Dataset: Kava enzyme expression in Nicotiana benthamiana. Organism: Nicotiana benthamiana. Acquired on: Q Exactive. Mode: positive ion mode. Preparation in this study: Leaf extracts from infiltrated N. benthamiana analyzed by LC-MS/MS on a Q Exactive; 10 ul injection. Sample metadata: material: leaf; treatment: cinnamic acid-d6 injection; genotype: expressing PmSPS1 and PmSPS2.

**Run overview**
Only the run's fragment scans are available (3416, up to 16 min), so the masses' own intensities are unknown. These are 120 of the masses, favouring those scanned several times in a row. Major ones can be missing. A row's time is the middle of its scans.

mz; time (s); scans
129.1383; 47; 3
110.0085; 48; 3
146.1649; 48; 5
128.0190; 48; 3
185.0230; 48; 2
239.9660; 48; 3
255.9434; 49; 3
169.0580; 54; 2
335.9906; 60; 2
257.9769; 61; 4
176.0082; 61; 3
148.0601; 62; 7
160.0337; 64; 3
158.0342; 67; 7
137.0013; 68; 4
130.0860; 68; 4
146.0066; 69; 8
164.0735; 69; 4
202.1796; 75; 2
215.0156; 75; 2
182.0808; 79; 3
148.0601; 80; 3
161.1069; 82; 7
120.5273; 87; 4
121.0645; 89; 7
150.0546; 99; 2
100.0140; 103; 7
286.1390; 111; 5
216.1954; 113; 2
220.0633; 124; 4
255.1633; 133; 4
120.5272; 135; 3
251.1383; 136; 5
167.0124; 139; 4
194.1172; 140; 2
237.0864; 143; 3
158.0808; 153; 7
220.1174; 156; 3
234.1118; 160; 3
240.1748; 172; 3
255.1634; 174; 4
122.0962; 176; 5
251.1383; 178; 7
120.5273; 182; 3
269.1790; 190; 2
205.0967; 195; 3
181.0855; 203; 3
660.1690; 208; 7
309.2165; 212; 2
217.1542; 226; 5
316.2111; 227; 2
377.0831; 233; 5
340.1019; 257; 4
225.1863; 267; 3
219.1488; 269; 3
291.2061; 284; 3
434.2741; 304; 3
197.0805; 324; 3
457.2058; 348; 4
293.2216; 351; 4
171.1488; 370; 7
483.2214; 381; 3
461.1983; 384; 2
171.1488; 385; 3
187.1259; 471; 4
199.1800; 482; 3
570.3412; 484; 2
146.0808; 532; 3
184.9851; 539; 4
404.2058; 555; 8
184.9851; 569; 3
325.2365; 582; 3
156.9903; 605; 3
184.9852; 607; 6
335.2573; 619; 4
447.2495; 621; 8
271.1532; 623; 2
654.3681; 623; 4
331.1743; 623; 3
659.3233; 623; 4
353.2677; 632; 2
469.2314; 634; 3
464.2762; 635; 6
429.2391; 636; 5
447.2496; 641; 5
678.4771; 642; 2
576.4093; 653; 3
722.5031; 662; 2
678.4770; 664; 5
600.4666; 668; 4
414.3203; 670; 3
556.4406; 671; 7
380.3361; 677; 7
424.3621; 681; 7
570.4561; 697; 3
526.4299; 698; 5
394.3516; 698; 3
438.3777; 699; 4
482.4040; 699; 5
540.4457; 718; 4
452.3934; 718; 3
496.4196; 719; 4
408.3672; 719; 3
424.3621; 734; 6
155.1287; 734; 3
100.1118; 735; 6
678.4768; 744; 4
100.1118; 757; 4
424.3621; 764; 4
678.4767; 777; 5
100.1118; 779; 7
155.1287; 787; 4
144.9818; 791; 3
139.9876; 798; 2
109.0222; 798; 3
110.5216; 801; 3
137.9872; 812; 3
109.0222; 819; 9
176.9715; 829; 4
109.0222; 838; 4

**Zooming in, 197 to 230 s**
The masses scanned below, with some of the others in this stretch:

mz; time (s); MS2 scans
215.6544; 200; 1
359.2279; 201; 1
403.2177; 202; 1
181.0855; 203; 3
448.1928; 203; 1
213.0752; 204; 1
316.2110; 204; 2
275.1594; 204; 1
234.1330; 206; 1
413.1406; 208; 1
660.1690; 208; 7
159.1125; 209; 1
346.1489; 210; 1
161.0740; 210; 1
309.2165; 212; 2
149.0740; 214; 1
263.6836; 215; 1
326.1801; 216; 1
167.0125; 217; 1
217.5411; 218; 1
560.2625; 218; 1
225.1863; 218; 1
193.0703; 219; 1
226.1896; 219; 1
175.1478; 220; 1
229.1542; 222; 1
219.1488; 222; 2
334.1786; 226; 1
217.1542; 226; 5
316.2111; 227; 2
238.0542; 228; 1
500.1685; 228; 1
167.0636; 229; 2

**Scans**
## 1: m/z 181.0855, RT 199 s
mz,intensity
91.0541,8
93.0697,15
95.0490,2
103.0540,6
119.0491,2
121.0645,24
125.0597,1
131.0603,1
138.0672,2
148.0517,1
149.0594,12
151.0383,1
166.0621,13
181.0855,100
The ion is C10H13O3+.
Candidates for C10H14O4 [M+H-H2O]+, with the chance of each: 1-(4-hydroxy-3,5-dimethoxyphenyl)ethanol, COc1cc(C(C)O)cc(OC)c1O 0.18 | 4-(2-hydroxyethyl)-2,6-dimethoxyphenol, COc1cc(CCO)cc(OC)c1O 0.04 | none of these 0.78
Annotated peaks: 181.0855: precursor | 166.0621: C9H10O3+• | 151.0383: C8H7O3+ loss of C2H6 | 149.0594: C9H9O2+ loss of CH4O | 125.0597: C7H9O2+ loss of C3H4O | 121.0645: C8H9O+ loss of C2H4O2 | 119.0491: C8H7O+ loss of C2H6O2 | 103.0540: C8H7+ loss of C2H6O3 | 95.0490: C6H7O+ loss of C4H6O2 | 93.0697: C7H9+ loss of C3H4O3 | 91.0541: C7H7+ loss of C3H6O3

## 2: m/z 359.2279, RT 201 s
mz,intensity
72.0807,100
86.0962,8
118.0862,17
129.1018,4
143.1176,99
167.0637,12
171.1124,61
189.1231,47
Likely formula C16H30N4O5 ([M+H]+, ion C16H31N4O5+).
Annotated peaks: 189.1231: C8H17N2O3+ | 171.1124: C8H15N2O2+ | 143.1176: C7H15N2O+ | 129.1018: C6H13N2O+ | 118.0862: C5H12NO2+ | 86.0962: C5H12N+ | 72.0807: C4H10N+

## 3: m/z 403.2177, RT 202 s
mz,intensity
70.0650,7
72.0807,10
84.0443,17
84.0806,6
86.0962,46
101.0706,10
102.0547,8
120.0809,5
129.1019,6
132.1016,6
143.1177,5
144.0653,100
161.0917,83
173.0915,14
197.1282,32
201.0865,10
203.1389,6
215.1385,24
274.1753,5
Likely formula C17H30N4O7 ([M+H]+, ion C17H31N4O7+).
Annotated peaks: 274.1753: C12H24N3O4+ | 215.1385: C10H19N2O3+ | 203.1389: C9H19N2O3+ | 201.0865: C8H13N2O4+ | 197.1282: C10H17N2O2+ | 173.0915: C7H13N2O3+ | 161.0917: C6H13N2O3+ | 144.0653: C6H10NO3+ | 143.1177: C7H15N2O+ | 132.1016: C6H14NO2+ | 129.1019: C6H13N2O+ | 120.0809: C8H10N+ | 102.0547: C4H8NO2+ | 101.0706: C4H9N2O+ | 86.0962: C5H12N+ | 84.0806: C5H10N+ | 84.0443: C4H6NO+ | 72.0807: C4H10N+ | 70.0650: C4H8N+

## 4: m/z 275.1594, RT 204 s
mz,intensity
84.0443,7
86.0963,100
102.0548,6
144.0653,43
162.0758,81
Likely formula C12H22N2O5 ([M+H]+, ion C12H23N2O5+). Likely class: Carboxylic acids and derivatives.
Candidates for C12H22N2O5 [M+H]+, with the chance of each: COC(=O)C(CCC(=O)O)NC(=O)C(N)CC(C)C (in silico) 0.11 | none of these 0.89
Annotated peaks: 162.0758: C6H12NO4+ | 144.0653: C6H10NO3+ | 102.0548: C4H8NO2+ | 86.0963: C5H12N+ | 84.0443: C4H6NO+

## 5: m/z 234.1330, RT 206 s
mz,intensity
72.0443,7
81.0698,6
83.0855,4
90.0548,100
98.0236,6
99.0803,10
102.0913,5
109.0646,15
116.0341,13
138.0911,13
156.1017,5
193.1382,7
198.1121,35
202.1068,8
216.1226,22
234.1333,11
Likely formula C10H19NO5 ([M+H]+, ion C10H20NO5+).
Candidates for C10H19NO5 [M+H]+, with the chance of each: CC(O)C(C)(C)C(O)C(=O)NCCC(=O)O 0.20 | CCC(C)(CO)C(O)C(=O)NCCC(=O)O (in silico) 0.10 | CC(C)(CCO)C(O)C(=O)NCCC(=O)O 0.03 | none of these 0.67
Annotated peaks: 234.1333: precursor | 216.1226: C10H18NO4+ loss of H2O | 202.1068: C9H16NO4+ loss of CH4O | 198.1121: C10H16NO3+ loss of 2 H2O | 156.1017: C8H14NO2+ loss of C2H6O3 | 138.0911: C8H12NO+ | 116.0341: C4H6NO3+ | 109.0646: C7H9O+ | 102.0913: C5H12NO+ | 99.0803: C6H11O+ | 98.0236: C4H4NO2+ | 90.0548: C3H8NO2+ | 83.0855: C6H11+ | 81.0698: C6H9+ | 72.0443: C3H6NO+

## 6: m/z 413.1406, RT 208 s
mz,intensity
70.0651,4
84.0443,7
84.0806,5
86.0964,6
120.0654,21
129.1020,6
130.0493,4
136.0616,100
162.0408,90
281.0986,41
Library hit: N6-Threonylcarbamoyladenosine; C15H20N6O8; [M+H]+; CC(O)C(NC(=O)Nc1ncnc2c1ncn2C1OC(CO)C(O)C1O)C(=O)O. Belongs to Purine nucleosides.
Annotated peaks: 281.0986: C10H13N6O4+ from *n1cnc2c(NC(=O)NC(C(=O)O)C(C)O)ncnc21 | 162.0408: C6H4N5O+ | 136.0616: C5H6N5+ protonated adenine | 120.0654: C4H10NO3+ from *NC(C(=O)O)C(C)O

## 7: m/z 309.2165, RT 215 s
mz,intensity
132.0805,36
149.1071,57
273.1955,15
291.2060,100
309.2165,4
Likely formula C17H28N2O3 ([M+H]+, ion C17H29N2O3+). Likely class: Pyridines and derivatives.
Annotated peaks: 309.2165: precursor | 291.2060: C17H27N2O2+ loss of H2O | 273.1955: C17H25N2O+ loss of 2 H2O | 149.1071: C9H13N2+ | 132.0805: C9H10N+

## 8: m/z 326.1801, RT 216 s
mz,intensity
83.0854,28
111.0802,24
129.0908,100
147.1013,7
Likely formula C13H24O8 ([M+NH4]+, ion C13H28NO8+). Likely class: Fatty Acyls.
Annotated peaks: 147.1013: C7H15O3+ | 129.0908: C7H13O2+ | 111.0802: C7H11O+ | 83.0854: C6H11+

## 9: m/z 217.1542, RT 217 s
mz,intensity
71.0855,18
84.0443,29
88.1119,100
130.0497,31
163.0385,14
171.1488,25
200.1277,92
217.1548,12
Likely formula C10H20N2O3 ([M+H]+, ion C10H21N2O3+). Likely class: Carboxylic acids and derivatives.
Candidates for C10H20N2O3 [M+H]+, with the chance of each: 2-amino-5-oxo-5-(pentylamino)pentanoic acid, CCCCCNC(=O)CCC(N)C(=O)O 0.17 | CC(C)CCNC(=O)CCC(N)C(=O)O (in silico) 0.08 | 2-amino-5-(2-methylbutylamino)-5-oxopentanoic acid, CCC(C)CNC(=O)CCC(N)C(=O)O (in silico) 0.05 | none of these 0.70
Annotated peaks: 217.1548: precursor | 200.1277: C10H18NO3+ loss of NH3 | 171.1488: C9H19N2O+ loss of CH2O2 | 130.0497: C5H8NO3+ loss of C5H13N | 88.1119: C5H14N+ | 84.0443: C4H6NO+ | 71.0855: C5H11+

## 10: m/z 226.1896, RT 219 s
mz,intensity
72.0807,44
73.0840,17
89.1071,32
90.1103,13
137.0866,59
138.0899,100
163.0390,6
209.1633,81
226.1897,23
Losses from the precursor: NH3 to 209.1633. Low-mass fragments fit 89.1071 C4H13N2+, 72.0807 C4H10N+.

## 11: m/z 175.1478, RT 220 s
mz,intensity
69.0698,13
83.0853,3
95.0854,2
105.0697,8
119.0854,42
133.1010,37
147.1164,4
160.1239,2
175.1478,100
The ion is C13H19+.
Annotated peaks: 175.1478: precursor | 147.1164: C11H15+ loss of C2H4 | 133.1010: C10H13+ loss of C3H6 | 119.0854: C9H11+ loss of C4H8 | 105.0697: C8H9+ loss of C5H10 | 95.0854: C7H11+ loss of C6H8 | 83.0853: C6H11+ loss of C7H8 | 69.0698: C5H9+

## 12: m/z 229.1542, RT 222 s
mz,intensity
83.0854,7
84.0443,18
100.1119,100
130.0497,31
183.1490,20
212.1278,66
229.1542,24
Likely formula C11H20N2O3 ([M+H]+, ion C11H21N2O3+). Likely class: Carboxylic acids and derivatives.
Candidates for C11H20N2O3 [M+H]+, with the chance of each: 2-amino-5-(cyclohexylamino)-5-oxopentanoic acid, NC(CCC(=O)NC1CCCCC1)C(=O)O 0.49 | none of these 0.51
Annotated peaks: 229.1542: precursor | 212.1278: C11H18NO3+ loss of NH3 | 183.1490: C10H19N2O+ loss of CH2O2 | 130.0497: C5H8NO3+ loss of C6H13N | 100.1119: C6H14N+ | 84.0443: C4H6NO+ | 83.0854: C6H11+

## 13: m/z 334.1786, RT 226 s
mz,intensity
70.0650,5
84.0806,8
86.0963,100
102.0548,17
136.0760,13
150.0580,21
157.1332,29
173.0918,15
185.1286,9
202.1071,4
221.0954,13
Likely formula C14H27N3O4S ([M+H]+, ion C14H28N3O4S+). Likely class: Polypeptides.
Candidates for C14H27N3O4S [M+H]+, with the chance of each: Ile-Ala-Met, CCC(C)C(N)C(=O)NC(C)C(=O)NC(CCSC)C(=O)O 0.50 | none of these 0.50
Annotated peaks: 221.0954: C8H17N2O3S+ | 202.1071: C9H16NO4+ | 185.1286: C9H17N2O2+ | 173.0918: C7H13N2O3+ | 157.1332: C8H17N2O+ | 150.0580: C5H12NO2S+ | 136.0760: C8H10NO+ | 102.0548: C4H8NO2+ | 86.0963: C5H12N+ | 84.0806: C5H10N+ | 70.0650: C4H8N+

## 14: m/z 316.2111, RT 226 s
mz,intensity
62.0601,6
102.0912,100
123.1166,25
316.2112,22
Likely formula C16H29NO5 ([M+H]+, ion C16H30NO5+). Likely class: Fatty Acyls.
Candidates for C16H29NO5 [M+H]+, with the chance of each: COC(=O)CCC(=O)OCCN1C(C)(C)CC(O)CC1(C)C 0.11 | CC1(C)CC(OC(=O)CCCC(=O)O)CC(C)(C)N1CCO (in silico) 0.03 | COC(=O)CCC(=O)OC1CC(C)(C)N(CCO)C(C)(C)C1 (in silico) 0.03 | none of these 0.83
Annotated peaks: 316.2112: precursor | 123.1166: C9H15+ | 102.0912: C5H12NO+ | 62.0601: C2H8NO+

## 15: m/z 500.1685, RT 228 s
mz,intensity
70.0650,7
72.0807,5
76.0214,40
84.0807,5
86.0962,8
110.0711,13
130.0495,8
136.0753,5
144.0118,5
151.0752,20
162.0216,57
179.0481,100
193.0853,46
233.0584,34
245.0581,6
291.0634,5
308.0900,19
Likely formula C21H29N3O9S ([M+H]+, ion C21H30N3O9S+). Likely class: Carboxylic acids and derivatives.
Annotated peaks: 308.0900: C10H18N3O6S+ | 291.0634: C10H15N2O6S+ | 245.0581: C9H13N2O4S+ | 193.0853: C11H13O3+ | 162.0216: C5H8NO3S+ | 151.0752: C9H11O2+ | 144.0118: C5H6NO2S+ | 136.0753: C8H10NO+ | 130.0495: C5H8NO3+ | 110.0711: C5H8N3+ | 86.0962: C5H12N+ | 84.0807: C5H10N+ | 76.0214: C2H6NS+ | 72.0807: C4H10N+ | 70.0650: C4H8N+

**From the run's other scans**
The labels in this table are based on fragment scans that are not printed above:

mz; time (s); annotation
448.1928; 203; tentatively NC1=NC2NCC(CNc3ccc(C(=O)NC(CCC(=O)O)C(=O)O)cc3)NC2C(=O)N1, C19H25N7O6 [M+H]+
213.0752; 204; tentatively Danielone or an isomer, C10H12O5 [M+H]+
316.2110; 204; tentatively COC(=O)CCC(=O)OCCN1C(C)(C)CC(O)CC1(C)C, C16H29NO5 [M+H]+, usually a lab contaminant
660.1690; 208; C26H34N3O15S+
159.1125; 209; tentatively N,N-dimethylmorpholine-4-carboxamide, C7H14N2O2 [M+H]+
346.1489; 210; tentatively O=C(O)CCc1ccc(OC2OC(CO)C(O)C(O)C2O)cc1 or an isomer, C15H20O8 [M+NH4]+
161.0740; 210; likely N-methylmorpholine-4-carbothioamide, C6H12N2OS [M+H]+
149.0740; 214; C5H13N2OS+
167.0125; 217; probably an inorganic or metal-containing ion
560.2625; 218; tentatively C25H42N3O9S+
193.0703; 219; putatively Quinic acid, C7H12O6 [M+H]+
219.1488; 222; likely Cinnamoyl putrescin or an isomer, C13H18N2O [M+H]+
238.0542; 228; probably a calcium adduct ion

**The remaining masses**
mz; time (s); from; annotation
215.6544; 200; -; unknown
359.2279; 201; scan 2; probably C16H30N4O5 [M+H]+
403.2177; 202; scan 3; probably C17H30N4O7 [M+H]+
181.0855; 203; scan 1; C10H13O3+
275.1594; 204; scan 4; probably C12H22N2O5 [M+H]+
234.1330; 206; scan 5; probably C10H19NO5 [M+H]+
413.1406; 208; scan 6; putatively N6-Threonylcarbamoyladenosine, C15H20N6O8 [M+H]+
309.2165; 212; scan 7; probably C17H28N2O3 [M+H]+
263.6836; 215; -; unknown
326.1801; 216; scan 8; probably C13H24O8 [M+NH4]+
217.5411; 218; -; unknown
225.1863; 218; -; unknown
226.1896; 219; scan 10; unknown
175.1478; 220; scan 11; C13H19+
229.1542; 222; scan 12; probably C11H20N2O3 [M+H]+
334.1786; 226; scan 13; probably C14H27N3O4S [M+H]+
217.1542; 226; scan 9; probably C10H20N2O3 [M+H]+
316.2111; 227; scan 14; probably C16H29NO5 [M+H]+
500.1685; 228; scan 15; probably C21H29N3O9S [M+H]+
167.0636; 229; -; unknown